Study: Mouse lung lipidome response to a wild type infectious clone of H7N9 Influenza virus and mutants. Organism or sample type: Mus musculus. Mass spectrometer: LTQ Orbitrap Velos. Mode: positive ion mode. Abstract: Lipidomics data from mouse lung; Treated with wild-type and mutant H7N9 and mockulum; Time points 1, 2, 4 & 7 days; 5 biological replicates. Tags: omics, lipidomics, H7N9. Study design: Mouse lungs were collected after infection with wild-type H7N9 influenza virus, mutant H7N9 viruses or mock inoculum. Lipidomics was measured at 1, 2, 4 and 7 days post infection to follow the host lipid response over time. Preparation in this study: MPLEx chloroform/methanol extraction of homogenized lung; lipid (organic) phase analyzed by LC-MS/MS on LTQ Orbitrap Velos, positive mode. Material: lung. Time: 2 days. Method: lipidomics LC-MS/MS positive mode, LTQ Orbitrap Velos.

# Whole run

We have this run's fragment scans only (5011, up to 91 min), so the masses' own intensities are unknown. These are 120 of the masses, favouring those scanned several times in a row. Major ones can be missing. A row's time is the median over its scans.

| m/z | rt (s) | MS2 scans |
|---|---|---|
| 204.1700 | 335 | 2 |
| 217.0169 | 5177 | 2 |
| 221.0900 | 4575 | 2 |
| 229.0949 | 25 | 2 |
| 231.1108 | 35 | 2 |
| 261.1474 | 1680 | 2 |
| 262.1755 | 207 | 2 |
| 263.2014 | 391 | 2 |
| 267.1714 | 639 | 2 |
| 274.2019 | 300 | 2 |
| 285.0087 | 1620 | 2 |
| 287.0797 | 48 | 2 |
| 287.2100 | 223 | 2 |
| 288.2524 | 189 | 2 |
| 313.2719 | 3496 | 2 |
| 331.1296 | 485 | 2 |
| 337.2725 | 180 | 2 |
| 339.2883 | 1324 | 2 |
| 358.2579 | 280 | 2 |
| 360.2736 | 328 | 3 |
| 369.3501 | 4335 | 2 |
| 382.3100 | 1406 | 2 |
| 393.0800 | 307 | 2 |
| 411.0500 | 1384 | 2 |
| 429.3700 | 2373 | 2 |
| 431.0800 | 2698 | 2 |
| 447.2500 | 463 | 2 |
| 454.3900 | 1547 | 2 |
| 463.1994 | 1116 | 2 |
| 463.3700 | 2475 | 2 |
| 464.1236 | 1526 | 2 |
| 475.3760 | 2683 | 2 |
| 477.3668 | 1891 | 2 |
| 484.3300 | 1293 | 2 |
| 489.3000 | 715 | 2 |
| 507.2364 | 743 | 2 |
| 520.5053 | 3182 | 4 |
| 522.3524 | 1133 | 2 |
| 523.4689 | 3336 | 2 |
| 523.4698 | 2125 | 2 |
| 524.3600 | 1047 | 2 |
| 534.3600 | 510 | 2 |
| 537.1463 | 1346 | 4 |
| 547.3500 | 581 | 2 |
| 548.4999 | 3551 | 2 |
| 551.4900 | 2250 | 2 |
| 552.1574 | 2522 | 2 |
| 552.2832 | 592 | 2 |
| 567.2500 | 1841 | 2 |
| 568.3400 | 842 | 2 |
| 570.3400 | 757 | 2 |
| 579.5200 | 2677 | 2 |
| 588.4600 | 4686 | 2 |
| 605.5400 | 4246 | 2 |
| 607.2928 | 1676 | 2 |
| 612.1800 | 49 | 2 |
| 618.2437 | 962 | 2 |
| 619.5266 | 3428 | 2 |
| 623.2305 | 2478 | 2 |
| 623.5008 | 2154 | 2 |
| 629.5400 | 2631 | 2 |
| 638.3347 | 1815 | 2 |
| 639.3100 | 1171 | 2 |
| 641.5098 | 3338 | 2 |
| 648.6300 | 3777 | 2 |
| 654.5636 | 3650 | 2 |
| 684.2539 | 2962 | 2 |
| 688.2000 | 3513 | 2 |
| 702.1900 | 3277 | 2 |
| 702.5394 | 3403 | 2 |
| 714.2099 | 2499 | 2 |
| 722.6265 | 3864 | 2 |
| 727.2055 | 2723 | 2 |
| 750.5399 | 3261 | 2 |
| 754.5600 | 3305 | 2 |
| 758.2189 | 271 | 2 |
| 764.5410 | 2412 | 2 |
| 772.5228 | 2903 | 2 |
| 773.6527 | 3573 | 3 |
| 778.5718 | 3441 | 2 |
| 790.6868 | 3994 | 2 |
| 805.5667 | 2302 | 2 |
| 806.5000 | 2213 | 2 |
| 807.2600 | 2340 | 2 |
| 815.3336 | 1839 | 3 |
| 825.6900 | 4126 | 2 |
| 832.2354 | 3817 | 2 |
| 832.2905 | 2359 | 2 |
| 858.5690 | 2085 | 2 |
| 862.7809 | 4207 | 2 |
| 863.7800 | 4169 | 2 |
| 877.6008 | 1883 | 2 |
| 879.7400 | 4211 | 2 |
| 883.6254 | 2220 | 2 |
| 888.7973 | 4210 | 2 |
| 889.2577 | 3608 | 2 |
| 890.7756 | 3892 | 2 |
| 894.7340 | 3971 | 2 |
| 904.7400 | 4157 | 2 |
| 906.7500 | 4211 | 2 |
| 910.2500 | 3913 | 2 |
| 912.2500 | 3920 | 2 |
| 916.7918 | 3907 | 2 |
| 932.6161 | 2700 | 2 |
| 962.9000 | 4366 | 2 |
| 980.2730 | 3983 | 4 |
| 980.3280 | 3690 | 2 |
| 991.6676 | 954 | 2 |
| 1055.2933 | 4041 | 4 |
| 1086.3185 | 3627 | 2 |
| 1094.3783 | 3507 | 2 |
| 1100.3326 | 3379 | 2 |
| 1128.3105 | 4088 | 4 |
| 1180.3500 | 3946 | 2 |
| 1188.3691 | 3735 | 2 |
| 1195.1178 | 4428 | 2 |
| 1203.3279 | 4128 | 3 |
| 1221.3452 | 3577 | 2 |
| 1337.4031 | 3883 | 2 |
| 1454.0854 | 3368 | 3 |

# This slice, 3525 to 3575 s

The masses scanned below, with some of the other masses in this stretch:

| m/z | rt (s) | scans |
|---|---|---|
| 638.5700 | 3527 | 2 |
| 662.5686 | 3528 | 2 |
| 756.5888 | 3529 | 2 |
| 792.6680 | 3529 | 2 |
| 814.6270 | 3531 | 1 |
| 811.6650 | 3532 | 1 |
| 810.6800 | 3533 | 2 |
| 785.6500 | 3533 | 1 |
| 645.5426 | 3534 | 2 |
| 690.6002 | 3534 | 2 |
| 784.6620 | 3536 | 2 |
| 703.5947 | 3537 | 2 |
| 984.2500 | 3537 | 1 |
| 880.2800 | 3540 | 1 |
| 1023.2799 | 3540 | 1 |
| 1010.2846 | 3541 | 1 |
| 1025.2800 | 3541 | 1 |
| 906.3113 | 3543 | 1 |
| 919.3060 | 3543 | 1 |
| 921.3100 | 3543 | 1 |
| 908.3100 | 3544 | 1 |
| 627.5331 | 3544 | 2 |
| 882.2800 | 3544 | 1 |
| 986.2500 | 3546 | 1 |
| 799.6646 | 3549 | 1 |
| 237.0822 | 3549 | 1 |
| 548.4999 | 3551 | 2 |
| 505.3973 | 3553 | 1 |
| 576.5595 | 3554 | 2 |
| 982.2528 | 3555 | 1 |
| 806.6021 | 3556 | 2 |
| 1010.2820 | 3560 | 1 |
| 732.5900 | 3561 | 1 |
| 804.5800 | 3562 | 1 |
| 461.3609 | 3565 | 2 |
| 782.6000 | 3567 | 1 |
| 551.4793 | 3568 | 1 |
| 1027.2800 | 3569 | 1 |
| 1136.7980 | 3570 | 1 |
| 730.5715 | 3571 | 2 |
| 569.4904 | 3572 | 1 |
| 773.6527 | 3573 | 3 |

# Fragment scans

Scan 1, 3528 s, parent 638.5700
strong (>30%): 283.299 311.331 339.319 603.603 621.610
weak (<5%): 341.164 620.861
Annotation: The ion is C39H76NO5+. This scan alone may not settle the call. Much of the strong signal is not assigned to this ion.

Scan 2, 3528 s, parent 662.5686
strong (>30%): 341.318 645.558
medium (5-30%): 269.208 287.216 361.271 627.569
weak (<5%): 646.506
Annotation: The ion is C41H76NO5+. This scan alone may not settle the call. Much of the strong signal is not assigned to this ion.

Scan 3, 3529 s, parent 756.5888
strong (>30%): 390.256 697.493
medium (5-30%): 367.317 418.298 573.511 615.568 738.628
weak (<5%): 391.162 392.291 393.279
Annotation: [M+H]+ of PE O-38:3, C43H82NO7P. This scan alone may not settle the call. Estimated probability 0.93.

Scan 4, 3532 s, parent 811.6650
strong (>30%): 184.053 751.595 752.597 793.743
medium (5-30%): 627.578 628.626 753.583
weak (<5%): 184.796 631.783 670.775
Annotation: Best ion formula, uncertain: C47H92N2O6P+. This scan alone may not settle the call. Estimated probability 0.80.

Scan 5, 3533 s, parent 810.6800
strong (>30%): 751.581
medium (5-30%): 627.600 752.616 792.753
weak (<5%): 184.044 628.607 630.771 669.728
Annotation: Best ion formula, uncertain: C48H92NO8+. This scan alone may not settle the call. Much of the strong signal is not assigned to this ion.

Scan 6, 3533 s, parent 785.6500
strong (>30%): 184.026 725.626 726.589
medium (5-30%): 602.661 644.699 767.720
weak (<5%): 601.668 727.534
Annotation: Tentatively the lipid SM 40:2;O2 (C45H89N2O6P, [M+H]+). This scan alone may not settle the call. Estimated probability 0.59.

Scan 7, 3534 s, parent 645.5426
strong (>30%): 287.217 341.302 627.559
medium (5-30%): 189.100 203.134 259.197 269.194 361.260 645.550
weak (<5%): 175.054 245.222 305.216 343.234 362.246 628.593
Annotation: Best ion formula, uncertain: C41H73O5+.

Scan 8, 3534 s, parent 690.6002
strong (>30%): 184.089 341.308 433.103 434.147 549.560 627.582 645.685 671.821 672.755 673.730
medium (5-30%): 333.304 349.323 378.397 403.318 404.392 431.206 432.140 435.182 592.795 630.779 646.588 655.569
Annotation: Fragment formulas: 549.560 C37H73O2+, 403.318 C26H43O3+. Best ion formula, uncertain: C43H80NO5+.

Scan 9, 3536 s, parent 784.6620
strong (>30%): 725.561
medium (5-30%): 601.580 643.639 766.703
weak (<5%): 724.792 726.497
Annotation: The ion is C46H90NO8+. This scan alone may not settle the call. Much of the strong signal is not assigned to this ion.

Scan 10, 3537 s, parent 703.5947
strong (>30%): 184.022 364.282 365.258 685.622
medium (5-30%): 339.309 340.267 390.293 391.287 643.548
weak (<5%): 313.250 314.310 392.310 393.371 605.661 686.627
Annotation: Best ion formula, uncertain: C43H79N2O5+. Another ion of the same compound would help confirm this. Estimated probability 0.57.

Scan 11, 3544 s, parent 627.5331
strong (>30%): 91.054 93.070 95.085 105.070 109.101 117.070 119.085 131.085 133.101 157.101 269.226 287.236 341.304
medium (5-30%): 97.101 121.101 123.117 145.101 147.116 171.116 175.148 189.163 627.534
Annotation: Fragments: 341.304 C21H41O3+, 109.101 C8H13+, 105.070 C8H9+, 95.085 C7H11+. Best ion formula, uncertain: C41H71O4+.

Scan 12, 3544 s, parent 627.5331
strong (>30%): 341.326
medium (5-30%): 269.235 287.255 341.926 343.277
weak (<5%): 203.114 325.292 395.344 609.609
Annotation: Best ion formula, uncertain: C41H71O4+. This scan alone may not settle the call. Much of the strong signal is not assigned to this ion.

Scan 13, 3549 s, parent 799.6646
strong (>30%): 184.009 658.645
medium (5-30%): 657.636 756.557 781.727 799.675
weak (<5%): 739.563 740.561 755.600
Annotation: Neutral losses: C2H8NO4P to 658.645. The ion is C46H92N2O6P+.

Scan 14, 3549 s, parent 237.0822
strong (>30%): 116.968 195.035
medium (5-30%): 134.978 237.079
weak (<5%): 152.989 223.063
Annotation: Reads as inorganic or metal-containing ion. Estimated probability 0.93.

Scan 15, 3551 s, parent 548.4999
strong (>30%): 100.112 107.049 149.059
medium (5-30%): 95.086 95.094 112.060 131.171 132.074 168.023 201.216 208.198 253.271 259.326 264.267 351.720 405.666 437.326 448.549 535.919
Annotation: The ion is C35H66NO3+. Estimated probability 0.96. Class: Fatty Acyls. This scan alone may not settle the call.

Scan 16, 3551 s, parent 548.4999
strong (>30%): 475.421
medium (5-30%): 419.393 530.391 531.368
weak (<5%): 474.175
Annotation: The ion is C35H66NO3+. This scan alone may not settle the call. Much of the strong signal is not assigned to this ion.

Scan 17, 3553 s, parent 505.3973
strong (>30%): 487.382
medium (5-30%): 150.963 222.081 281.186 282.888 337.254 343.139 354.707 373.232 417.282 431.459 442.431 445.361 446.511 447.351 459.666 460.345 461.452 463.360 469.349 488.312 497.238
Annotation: Best ion formula, uncertain: C30H53N2O4+.

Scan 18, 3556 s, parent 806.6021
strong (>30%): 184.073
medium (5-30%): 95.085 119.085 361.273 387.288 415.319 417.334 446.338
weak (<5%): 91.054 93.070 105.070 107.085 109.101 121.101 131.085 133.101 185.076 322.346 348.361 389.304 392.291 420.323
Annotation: Peaks explained: 387.288 C25H39O3+, 361.273 C23H37O3+, 184.073 C5H15NO4P+. Best ion formula, uncertain: C47H85NO7P+. Estimated probability 0.69.

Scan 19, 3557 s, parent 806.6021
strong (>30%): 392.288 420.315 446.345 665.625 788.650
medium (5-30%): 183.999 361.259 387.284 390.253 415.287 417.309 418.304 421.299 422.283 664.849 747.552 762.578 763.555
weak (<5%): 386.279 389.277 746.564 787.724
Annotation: Best ion formula, uncertain: C47H85NO7P+.

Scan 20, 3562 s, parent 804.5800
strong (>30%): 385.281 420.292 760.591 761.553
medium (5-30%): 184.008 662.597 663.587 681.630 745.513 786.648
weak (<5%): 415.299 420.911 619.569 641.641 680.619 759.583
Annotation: Neutral losses: CO2 to 760.591. Assigned ions: 760.591 C42H82NO10+, 663.587 C42H79O5+, 420.292 C21H42NO7+. Tentatively the lipid Hex2Cer 31:0;O2 (C43H83NO13, [M+H-H2O]+). Estimated probability 0.56.

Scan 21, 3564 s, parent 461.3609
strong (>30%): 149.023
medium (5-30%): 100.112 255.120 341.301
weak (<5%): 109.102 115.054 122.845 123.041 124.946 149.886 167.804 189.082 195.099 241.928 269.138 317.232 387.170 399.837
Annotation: Ion C29H49O4+, likely [M+H]+ of C29H48O4; structure open. Estimated probability 0.76. Class: Benzene and substituted derivatives. This scan alone may not settle the call.
Ranked candidates for C29H48O4 [M+H]+:
- 0.16 1-O-decyl 2-O-undecyl benzene-1,2-dicarboxylate, CCCCCCCCCCCOC(=O)c1ccccc1C(=O)OCCCCCCCCCC
- 0.06 2-henicosoxycarbonylbenzoic acid, CCCCCCCCCCCCCCCCCCCCCOC(=O)c1ccccc1C(=O)O
- 0.03 1-O-decyl 2-O-(9-methyldecyl) benzene-1,2-dicarboxylate, CCCCCCCCCCOC(=O)c1ccccc1C(=O)OCCCCCCCCC(C)C
- 0.75 other

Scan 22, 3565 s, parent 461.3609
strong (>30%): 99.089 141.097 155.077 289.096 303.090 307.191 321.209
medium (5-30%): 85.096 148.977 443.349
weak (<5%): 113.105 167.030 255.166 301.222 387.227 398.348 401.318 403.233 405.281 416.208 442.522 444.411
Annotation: The ion is C29H49O4+. This scan alone may not settle the call. Much of the strong signal is not assigned to this ion.

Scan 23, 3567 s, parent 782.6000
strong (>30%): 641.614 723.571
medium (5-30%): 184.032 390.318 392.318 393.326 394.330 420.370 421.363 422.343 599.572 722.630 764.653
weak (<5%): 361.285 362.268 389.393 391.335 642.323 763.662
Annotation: Best ion formula, uncertain: C45H85NO7P+. This scan alone may not settle the call. Estimated probability 0.72.

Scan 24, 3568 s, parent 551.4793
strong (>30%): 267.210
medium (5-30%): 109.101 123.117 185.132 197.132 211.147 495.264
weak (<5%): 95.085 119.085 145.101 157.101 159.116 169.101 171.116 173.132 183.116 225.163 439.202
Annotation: Fragments: 267.210 C20H27+, 211.147 C16H19+, 197.132 C15H17+. Best ion formula, uncertain: C38H63O2+. Estimated probability 0.55.
Ranked candidates for C38H62O2 [M+H]+:
- 0.18 CCCCCCCCCCCCCCCCCC(=O)OCC=C(C)C=CC=C(C)C=CC1=C(C)C=CCC1(C)C (in silico)
- 0.82 other

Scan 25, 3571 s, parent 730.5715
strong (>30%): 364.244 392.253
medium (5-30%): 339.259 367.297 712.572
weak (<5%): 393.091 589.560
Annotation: The ion is C41H81NO7P+. This scan alone may not settle the call.

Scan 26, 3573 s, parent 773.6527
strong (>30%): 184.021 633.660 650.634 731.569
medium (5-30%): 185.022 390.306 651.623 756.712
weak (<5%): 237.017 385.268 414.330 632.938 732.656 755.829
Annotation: The ion is C44H90N2O6P+. This scan alone may not settle the call. Much of the strong signal is not assigned to this ion.

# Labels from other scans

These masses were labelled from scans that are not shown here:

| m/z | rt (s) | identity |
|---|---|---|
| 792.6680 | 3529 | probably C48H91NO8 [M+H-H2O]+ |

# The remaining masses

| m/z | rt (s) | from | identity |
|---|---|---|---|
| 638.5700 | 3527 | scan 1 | probably C39H76NO5+ (the spectrum may be mixed) |
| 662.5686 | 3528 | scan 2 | probably C41H76NO5+ (the spectrum may be mixed) |
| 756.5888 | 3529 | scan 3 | likely PE O-38:3, C43H82NO7P [M+H]+ |
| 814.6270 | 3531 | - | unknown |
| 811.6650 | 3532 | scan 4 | tentatively C47H92N2O6P+ |
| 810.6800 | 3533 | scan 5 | tentatively C48H92NO8+ (the spectrum may be mixed) |
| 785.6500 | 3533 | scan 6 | tentatively SM 40:2;O2, C45H89N2O6P [M+H]+ |
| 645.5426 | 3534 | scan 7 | tentatively C41H73O5+ |
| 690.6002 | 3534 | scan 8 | tentatively C43H80NO5+ |
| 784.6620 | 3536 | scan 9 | probably C46H90NO8+ (the spectrum may be mixed) |
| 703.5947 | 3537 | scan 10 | tentatively C43H79N2O5+ |
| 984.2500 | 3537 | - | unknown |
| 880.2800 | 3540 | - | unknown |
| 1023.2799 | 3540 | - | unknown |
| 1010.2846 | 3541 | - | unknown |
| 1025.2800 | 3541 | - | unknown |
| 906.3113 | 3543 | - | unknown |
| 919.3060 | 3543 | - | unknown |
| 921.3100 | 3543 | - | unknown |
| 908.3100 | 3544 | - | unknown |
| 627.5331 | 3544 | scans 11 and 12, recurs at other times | tentatively C41H71O4+ (perhaps background, or a peak's tail) |
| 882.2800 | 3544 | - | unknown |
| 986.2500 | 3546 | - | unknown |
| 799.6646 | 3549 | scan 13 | probably C46H92N2O6P+ |
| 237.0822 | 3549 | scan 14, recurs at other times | probably an inorganic or metal-containing ion (perhaps background, or a peak's tail) |
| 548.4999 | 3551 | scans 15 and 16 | probably C35H66NO3+ |
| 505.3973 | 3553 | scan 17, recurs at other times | tentatively C30H53N2O4+ (perhaps background, or a peak's tail) |
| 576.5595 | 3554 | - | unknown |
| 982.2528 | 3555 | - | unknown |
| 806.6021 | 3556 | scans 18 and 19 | tentatively C47H85NO7P+ |
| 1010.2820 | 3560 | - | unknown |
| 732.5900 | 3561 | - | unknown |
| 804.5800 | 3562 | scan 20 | tentatively Hex2Cer 31:0;O2, C43H83NO13 [M+H-H2O]+ |
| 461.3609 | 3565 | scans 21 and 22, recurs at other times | probably C29H48O4 [M+H]+ (perhaps background, or a peak's tail) |
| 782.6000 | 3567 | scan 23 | tentatively C45H85NO7P+ |
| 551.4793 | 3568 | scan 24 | tentatively C38H63O2+ |
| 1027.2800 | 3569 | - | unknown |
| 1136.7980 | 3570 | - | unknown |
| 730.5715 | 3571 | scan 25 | probably C41H81NO7P+ |
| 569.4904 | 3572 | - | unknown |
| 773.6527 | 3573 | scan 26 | probably C44H90N2O6P+ (the spectrum may be mixed) |